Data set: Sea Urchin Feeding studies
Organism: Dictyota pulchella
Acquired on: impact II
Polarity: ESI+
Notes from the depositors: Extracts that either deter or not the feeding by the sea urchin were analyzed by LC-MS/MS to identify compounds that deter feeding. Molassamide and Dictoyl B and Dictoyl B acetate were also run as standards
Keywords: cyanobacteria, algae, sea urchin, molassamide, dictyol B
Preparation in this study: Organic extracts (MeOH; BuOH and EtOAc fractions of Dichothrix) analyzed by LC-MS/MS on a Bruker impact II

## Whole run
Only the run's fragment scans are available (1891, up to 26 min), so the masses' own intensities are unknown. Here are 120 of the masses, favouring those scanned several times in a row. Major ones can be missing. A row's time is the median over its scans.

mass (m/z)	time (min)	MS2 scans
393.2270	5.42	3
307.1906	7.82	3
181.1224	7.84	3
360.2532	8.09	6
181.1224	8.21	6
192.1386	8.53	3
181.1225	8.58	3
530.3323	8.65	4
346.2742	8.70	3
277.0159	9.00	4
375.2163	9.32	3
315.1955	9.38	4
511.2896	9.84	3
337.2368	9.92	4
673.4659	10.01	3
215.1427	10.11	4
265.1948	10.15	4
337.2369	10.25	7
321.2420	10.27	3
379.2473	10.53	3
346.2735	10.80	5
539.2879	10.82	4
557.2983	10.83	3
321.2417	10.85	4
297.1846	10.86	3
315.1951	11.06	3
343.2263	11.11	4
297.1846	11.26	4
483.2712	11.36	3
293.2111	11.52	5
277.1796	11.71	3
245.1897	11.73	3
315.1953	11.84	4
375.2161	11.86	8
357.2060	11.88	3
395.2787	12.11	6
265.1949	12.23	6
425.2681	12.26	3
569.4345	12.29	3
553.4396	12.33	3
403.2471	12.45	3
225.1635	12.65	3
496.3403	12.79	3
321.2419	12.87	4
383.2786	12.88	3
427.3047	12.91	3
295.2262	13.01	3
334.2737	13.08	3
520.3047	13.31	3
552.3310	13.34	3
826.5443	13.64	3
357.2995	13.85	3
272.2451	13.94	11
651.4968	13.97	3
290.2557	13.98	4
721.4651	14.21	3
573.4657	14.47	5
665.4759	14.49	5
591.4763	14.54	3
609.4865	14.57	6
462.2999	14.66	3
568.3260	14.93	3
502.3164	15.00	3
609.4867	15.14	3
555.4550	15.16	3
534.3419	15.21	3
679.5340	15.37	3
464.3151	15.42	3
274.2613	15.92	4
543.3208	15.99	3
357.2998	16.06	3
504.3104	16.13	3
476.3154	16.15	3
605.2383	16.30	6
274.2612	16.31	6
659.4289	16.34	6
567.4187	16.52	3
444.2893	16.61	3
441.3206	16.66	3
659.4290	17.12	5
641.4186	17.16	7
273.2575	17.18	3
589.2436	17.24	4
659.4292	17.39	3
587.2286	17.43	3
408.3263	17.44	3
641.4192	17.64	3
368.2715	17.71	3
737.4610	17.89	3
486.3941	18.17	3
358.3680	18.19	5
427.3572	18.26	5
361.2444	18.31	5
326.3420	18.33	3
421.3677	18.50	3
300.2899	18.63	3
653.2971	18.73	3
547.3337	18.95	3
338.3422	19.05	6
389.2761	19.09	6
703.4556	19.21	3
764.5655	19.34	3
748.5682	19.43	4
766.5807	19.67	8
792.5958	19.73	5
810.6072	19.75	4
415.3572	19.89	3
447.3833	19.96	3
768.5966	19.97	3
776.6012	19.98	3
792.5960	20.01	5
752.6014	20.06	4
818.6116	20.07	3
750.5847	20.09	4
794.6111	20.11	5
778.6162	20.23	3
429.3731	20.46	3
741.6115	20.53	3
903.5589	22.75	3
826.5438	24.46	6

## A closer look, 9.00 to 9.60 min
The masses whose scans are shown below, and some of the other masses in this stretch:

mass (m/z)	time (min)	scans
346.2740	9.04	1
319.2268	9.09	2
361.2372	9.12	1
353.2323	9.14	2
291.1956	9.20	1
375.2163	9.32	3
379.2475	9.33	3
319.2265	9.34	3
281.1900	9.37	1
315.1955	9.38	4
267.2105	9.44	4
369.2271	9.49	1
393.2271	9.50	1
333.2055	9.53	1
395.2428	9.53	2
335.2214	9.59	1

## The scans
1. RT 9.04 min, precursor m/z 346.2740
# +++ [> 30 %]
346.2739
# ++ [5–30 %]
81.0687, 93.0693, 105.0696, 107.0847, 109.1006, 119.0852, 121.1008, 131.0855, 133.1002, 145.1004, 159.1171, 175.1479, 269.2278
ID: The ion is C22H36NO2+. Estimated probability 0.99.
Fragment ions:
  346.2739 C22H36NO2+ (precursor)
  175.1479 C13H19+
  119.0852 C9H11+
  109.1006 C8H13+
  107.0847 C8H11+
  105.0696 C8H9+
  93.0693 C7H9+
  81.0687 C6H9+

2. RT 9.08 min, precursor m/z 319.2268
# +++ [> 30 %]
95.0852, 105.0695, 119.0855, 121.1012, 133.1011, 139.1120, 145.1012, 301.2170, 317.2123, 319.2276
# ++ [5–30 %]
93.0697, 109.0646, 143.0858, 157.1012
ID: The ion is C20H31O3+. Estimated probability 1.00.
Fragment ions:
  319.2276 C20H31O3+ (precursor)
  143.0858 C11H11+
  139.1120 C9H15O+
  119.0855 C9H11+
  109.0646 C7H9O+
  105.0695 C8H9+
  95.0852 C7H11+
  93.0697 C7H9+

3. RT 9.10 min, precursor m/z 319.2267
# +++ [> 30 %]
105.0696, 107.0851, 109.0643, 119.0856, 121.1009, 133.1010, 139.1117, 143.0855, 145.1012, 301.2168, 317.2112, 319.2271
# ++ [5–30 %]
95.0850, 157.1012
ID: The ion is C20H31O3+. Estimated probability 1.00.
Fragment ions:
  319.2271 C20H31O3+ (precursor)
  143.0855 C11H11+
  139.1117 C9H15O+
  119.0856 C9H11+
  109.0643 C7H9O+
  107.0851 C8H11+
  105.0696 C8H9+
  95.0850 C7H11+

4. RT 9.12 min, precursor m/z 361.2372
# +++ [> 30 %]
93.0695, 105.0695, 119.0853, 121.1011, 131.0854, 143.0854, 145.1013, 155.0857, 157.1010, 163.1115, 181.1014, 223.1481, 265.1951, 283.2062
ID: The ion is C22H33O4+. Estimated probability 0.98.
Fragment ions:
  265.1951 C20H25+
  181.1014 C14H13+
  163.1115 C11H15O+
  155.0857 C12H11+
  143.0854 C11H11+
  119.0853 C9H11+
  105.0695 C8H9+
  93.0695 C7H9+

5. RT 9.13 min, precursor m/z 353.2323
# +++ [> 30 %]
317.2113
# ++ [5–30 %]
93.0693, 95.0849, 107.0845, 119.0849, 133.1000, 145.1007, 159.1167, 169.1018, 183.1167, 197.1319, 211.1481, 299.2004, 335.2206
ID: C20H33O5+; most likely C20H32O5 as [M+H]+. No structure assigned. Estimated probability 0.71.
Chance of each structure for C20H32O5 [M+H]+:
  15-keto Prostaglandin E1, CCCCCC(=O)C=CC1C(O)CC(=O)C1CCCCCCC(=O)O 0.29
  20-hydroxy prostaglandin A1, O=C(O)CCCCCCC1C(=O)C=CC1C=CC(O)CCCCCO 0.08
  not listed 0.63
Fragment ions:
  335.2206 C20H31O4+
  317.2113 C20H29O3+
  299.2004 C20H27O2+
  119.0849 C9H11+
  107.0845 C8H11+
  95.0849 C7H11+
  93.0693 C7H9+

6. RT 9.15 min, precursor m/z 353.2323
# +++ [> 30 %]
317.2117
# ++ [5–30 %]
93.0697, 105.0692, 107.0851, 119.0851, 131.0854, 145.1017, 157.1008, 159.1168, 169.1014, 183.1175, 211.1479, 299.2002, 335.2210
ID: C20H33O5+; most likely C20H32O5 as [M+H]+. No structure assigned.

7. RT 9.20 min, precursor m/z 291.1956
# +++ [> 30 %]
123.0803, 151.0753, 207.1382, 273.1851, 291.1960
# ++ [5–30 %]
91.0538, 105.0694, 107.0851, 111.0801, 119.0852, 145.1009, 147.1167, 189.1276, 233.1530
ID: The ion is C18H27O3+. Estimated probability 0.99.
Fragment ions:
  291.1960 C18H27O3+ (precursor)
  273.1851 C18H25O2+
  233.1530 C15H21O2+
  207.1382 C13H19O2+
  189.1276 C13H17O+
  151.0753 C9H11O2+
  123.0803 C8H11O+
  119.0852 C9H11+
  111.0801 C7H11O+
  107.0851 C8H11+
  105.0694 C8H9+
  91.0538 C7H7+

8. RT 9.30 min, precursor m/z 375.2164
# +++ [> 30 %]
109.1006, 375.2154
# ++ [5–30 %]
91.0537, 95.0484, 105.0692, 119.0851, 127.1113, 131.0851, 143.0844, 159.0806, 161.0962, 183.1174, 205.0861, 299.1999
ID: Low-mass fragments fit 143.0844 C11H11+, 127.1113 C8H15O+, 119.0851 C9H11+, 109.1006 C8H13+, 105.0692 C8H9+, 91.0537 C7H7+. No confident formula. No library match.

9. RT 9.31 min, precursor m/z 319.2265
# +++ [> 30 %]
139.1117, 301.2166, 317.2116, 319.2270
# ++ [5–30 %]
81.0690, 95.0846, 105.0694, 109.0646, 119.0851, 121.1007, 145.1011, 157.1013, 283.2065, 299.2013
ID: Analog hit: pregnenolone | CC(=O)C1CCC2C3CC=C4CC(O)CCC4(C)C3CCC12C | [M+H]+ | delta +1.9793 | +O -CH2. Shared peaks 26, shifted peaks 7. Likely C20H30O3, observed as [M+H]+. The scaffold is a hypothesis.
Fragment ions:
  319.2270 C20H31O3+ (precursor)
  301.2166 C20H29O2+
  119.0851 C9H11+
  109.0646 C7H9O+
  105.0694 C8H9+
  95.0846 C7H11+
  81.0690 C6H9+

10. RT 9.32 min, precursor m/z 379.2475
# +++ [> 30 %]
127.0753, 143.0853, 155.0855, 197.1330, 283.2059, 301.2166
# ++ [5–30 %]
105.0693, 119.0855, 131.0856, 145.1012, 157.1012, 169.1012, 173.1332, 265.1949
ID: C22H35O5+; most likely C22H34O5 as [M+H]+. No structure assigned. Estimated probability 0.79.
Fragment ions:
  301.2166 C20H29O2+
  283.2059 C20H27O+
  265.1949 C20H25+
  155.0855 C12H11+
  143.0853 C11H11+
  127.0753 C7H11O2+
  119.0855 C9H11+
  105.0693 C8H9+

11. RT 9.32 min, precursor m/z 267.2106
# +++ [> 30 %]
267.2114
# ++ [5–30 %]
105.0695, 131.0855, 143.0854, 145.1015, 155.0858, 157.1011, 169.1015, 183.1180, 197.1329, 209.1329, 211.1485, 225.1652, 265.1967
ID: The ion is C20H27+. Estimated probability 1.00.
Fragment ions:
  267.2114 C20H27+ (precursor)
  209.1329 C16H17+
  155.0858 C12H11+
  143.0854 C11H11+
  105.0695 C8H9+

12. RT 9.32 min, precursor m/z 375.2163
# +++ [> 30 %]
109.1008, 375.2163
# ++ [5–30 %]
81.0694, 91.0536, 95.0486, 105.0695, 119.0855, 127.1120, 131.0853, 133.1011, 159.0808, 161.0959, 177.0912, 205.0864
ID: Low-mass fragments fit 127.1120 C8H15O+, 119.0855 C9H11+, 109.1008 C8H13+, 105.0695 C8H9+, 91.0536 C7H7+, 81.0694 C6H9+. No confident formula. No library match.

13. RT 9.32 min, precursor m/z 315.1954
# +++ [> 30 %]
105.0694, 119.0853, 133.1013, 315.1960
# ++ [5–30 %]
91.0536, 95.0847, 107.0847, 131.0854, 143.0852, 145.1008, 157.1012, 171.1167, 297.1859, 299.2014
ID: The ion is C20H27O3+. Estimated probability 1.00.
Fragment ions:
  315.1960 C20H27O3+ (precursor)
  143.0852 C11H11+
  119.0853 C9H11+
  107.0847 C8H11+
  105.0694 C8H9+
  95.0847 C7H11+
  91.0536 C7H7+

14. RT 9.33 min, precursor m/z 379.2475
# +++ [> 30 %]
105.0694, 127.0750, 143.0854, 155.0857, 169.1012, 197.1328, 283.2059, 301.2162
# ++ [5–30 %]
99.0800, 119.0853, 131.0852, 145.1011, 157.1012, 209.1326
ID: C22H35O5+; most likely C22H34O5 as [M+H]+. No structure assigned. Estimated probability 0.79.
Fragment ions:
  301.2162 C20H29O2+
  283.2059 C20H27O+
  155.0857 C12H11+
  143.0854 C11H11+
  127.0750 C7H11O2+
  119.0853 C9H11+
  105.0694 C8H9+
  99.0800 C6H11O+

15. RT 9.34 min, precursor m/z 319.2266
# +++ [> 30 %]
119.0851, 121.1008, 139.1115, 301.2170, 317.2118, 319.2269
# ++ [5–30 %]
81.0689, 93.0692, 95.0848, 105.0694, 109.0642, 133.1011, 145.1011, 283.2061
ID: The ion is C20H31O3+. Estimated probability 1.00.
Fragment ions:
  319.2269 C20H31O3+ (precursor)
  283.2061 C20H27O+
  139.1115 C9H15O+
  119.0851 C9H11+
  109.0642 C7H9O+
  105.0694 C8H9+
  95.0848 C7H11+
  93.0692 C7H9+
  81.0689 C6H9+

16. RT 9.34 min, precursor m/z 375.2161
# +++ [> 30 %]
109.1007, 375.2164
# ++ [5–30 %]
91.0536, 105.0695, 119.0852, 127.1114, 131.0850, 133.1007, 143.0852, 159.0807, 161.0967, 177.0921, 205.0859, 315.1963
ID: Low-mass fragments fit 143.0852 C11H11+, 127.1114 C8H15O+, 119.0852 C9H11+, 109.1007 C8H13+, 105.0695 C8H9+, 91.0536 C7H7+. No confident formula. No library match.

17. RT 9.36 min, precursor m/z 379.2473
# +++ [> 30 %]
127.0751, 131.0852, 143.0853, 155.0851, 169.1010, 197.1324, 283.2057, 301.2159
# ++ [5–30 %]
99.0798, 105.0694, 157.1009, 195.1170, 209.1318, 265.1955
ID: The ion is C22H35O5+. Estimated probability 1.00.
Fragment ions:
  301.2159 C20H29O2+
  283.2057 C20H27O+
  265.1955 C20H25+
  195.1170 C15H15+
  155.0851 C12H11+
  143.0853 C11H11+
  127.0751 C7H11O2+
  105.0694 C8H9+
  99.0798 C6H11O+

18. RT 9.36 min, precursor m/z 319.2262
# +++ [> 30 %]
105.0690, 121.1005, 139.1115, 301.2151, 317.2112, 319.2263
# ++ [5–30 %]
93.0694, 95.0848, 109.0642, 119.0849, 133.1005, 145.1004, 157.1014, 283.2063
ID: The ion is C20H31O3+. Estimated probability 0.99.
Fragment ions:
  319.2263 C20H31O3+ (precursor)
  301.2151 C20H29O2+
  139.1115 C9H15O+
  119.0849 C9H11+
  109.0642 C7H9O+
  105.0690 C8H9+
  95.0848 C7H11+
  93.0694 C7H9+

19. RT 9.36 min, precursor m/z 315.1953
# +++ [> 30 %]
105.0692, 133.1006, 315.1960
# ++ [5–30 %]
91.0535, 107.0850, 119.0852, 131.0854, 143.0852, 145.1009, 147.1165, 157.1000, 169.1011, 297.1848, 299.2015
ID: The ion is C20H27O3+. Estimated probability 1.00.
Fragment ions:
  315.1960 C20H27O3+ (precursor)
  297.1848 C20H25O2+
  143.0852 C11H11+
  119.0852 C9H11+
  107.0850 C8H11+
  105.0692 C8H9+
  91.0535 C7H7+

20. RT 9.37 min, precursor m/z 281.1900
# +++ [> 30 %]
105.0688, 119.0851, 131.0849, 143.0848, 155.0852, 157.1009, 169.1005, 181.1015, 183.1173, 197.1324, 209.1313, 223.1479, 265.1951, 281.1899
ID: The ion is C20H25O+. Estimated probability 1.00. Likely class: Prenol lipids.
Fragment ions:
  281.1899 C20H25O+ (precursor)
  223.1479 C17H19+
  209.1313 C16H17+
  181.1015 C14H13+
  155.0852 C12H11+
  143.0848 C11H11+
  119.0851 C9H11+
  105.0688 C8H9+

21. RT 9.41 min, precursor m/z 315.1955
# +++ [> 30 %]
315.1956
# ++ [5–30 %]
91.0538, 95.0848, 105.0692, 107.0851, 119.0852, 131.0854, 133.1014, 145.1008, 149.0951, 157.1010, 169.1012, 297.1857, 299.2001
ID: The ion is C20H27O3+. Estimated probability 1.00.
Fragment ions:
  315.1956 C20H27O3+ (precursor)
  149.0951 C10H13O+
  119.0852 C9H11+
  107.0851 C8H11+
  105.0692 C8H9+
  95.0848 C7H11+
  91.0538 C7H7+

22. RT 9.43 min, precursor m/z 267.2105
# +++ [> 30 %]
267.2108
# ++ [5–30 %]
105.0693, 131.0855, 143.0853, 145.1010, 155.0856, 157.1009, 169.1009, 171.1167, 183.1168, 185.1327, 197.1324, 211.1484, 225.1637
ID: The ion is C20H27+. Estimated probability 1.00.
Fragment ions:
  267.2108 C20H27+ (precursor)
  225.1637 C17H21+
  155.0856 C12H11+
  143.0853 C11H11+
  105.0693 C8H9+

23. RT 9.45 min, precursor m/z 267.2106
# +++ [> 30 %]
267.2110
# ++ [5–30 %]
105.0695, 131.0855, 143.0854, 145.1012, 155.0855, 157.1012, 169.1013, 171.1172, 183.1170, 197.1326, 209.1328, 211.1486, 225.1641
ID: The ion is C20H27+. Estimated probability 1.00.
Fragment ions:
  267.2110 C20H27+ (precursor)
  225.1641 C17H21+
  209.1328 C16H17+
  155.0855 C12H11+
  143.0854 C11H11+
  105.0695 C8H9+

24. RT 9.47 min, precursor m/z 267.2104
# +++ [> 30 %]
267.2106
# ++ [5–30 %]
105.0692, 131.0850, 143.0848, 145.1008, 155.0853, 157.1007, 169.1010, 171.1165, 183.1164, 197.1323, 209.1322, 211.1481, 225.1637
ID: The ion is C20H27+. Estimated probability 1.00.
Fragment ions:
  267.2106 C20H27+ (precursor)
  225.1637 C17H21+
  209.1322 C16H17+
  155.0853 C12H11+
  143.0848 C11H11+
  105.0692 C8H9+

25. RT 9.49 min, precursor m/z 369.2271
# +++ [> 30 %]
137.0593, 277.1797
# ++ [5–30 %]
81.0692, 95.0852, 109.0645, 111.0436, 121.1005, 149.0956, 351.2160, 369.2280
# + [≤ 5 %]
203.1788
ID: Formula only (level 4): ion C20H33O6+; adduct uncertain.
Fragment ions:
  369.2280 C20H33O6+ (precursor)
  351.2160 C20H31O5+
  277.1797 C17H25O3+
  203.1788 C15H23+
  149.0956 C10H13O+
  137.0593 C8H9O2+
  111.0436 C6H7O2+
  109.0645 C7H9O+
  95.0852 C7H11+
  81.0692 C6H9+

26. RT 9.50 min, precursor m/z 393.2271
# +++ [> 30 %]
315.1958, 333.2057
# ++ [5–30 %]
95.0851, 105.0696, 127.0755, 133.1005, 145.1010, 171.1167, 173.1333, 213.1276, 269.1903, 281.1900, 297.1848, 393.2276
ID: The ion is C22H33O6+. Estimated probability 1.00.
Fragment ions:
  393.2276 C22H33O6+ (precursor)
  333.2057 C20H29O4+
  315.1958 C20H27O3+
  297.1848 C20H25O2+
  281.1900 C20H25O+
  269.1903 C19H25O+
  213.1276 C15H17O+
  127.0755 C7H11O2+
  105.0696 C8H9+
  95.0851 C7H11+

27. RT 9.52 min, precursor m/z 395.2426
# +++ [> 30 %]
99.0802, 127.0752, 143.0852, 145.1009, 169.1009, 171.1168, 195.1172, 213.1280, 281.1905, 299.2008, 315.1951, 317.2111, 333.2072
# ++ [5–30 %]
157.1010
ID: The ion is C22H35O6+. Estimated probability 0.98.
Fragment ions:
  317.2111 C20H29O3+
  315.1951 C20H27O3+
  299.2008 C20H27O2+
  281.1905 C20H25O+
  195.1172 C15H15+
  143.0852 C11H11+
  127.0752 C7H11O2+
  99.0802 C6H11O+

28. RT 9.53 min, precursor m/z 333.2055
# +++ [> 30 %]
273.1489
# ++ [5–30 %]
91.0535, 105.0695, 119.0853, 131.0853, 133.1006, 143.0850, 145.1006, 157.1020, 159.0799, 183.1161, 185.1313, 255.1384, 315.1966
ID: The ion is C20H29O4+. Estimated probability 0.99.
Fragment ions:
  273.1489 C17H21O3+
  255.1384 C17H19O2+
  159.0799 C11H11O+
  143.0850 C11H11+
  119.0853 C9H11+
  105.0695 C8H9+
  91.0535 C7H7+

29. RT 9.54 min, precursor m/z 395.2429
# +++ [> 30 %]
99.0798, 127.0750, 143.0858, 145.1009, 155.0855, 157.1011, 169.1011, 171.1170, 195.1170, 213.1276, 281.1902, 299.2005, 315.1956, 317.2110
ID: The ion is C22H35O6+. Estimated probability 0.98.
Fragment ions:
  317.2110 C20H29O3+
  315.1956 C20H27O3+
  299.2005 C20H27O2+
  281.1902 C20H25O+
  213.1276 C15H17O+
  195.1170 C15H15+
  155.0855 C12H11+
  143.0858 C11H11+
  127.0750 C7H11O2+
  99.0798 C6H11O+

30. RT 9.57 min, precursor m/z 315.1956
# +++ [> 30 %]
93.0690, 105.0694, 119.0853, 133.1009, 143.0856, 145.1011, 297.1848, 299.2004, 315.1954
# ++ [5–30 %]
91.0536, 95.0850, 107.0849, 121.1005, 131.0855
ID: Level 3: related to the [M+H-H2O]+ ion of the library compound, CC1(C(=O)O)CCCC2(C)C1CCC13CC(CCC21)C1(CO)OC31, with -H2 (-2.0157 Da). 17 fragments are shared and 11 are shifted. That gives C20H27O3+. The formula is firmer than the structure.
Fragment ions:
  315.1954 C20H27O3+ (precursor)
  297.1848 C20H25O2+
  143.0856 C11H11+
  119.0853 C9H11+
  107.0849 C8H11+
  105.0694 C8H9+
  95.0850 C7H11+
  93.0690 C7H9+
  91.0536 C7H7+

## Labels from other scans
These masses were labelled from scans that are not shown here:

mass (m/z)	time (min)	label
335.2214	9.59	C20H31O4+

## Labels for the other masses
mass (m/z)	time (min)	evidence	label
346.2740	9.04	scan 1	C22H36NO2+
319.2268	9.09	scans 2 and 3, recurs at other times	C20H31O3+ (perhaps background, or a peak's tail)
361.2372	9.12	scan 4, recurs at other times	C22H33O4+ (perhaps background, or a peak's tail)
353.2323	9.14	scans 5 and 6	probably C20H32O5 [M+H]+
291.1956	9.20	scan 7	C18H27O3+
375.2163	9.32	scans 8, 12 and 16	unknown
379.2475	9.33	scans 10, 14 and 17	probably C22H34O5 [M+H]+
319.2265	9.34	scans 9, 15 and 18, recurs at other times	probably C20H30O3 [M+H]+ (perhaps background, or a peak's tail)
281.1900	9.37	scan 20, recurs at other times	C20H25O+ (perhaps background, or a peak's tail)
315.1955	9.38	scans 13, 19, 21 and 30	C20H27O3+
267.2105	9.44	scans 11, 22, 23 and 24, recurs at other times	C20H27+ (perhaps background, or a peak's tail)
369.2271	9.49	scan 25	C20H33O6+
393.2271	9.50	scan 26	C22H33O6+
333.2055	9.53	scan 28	C20H29O4+
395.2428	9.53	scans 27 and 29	C22H35O6+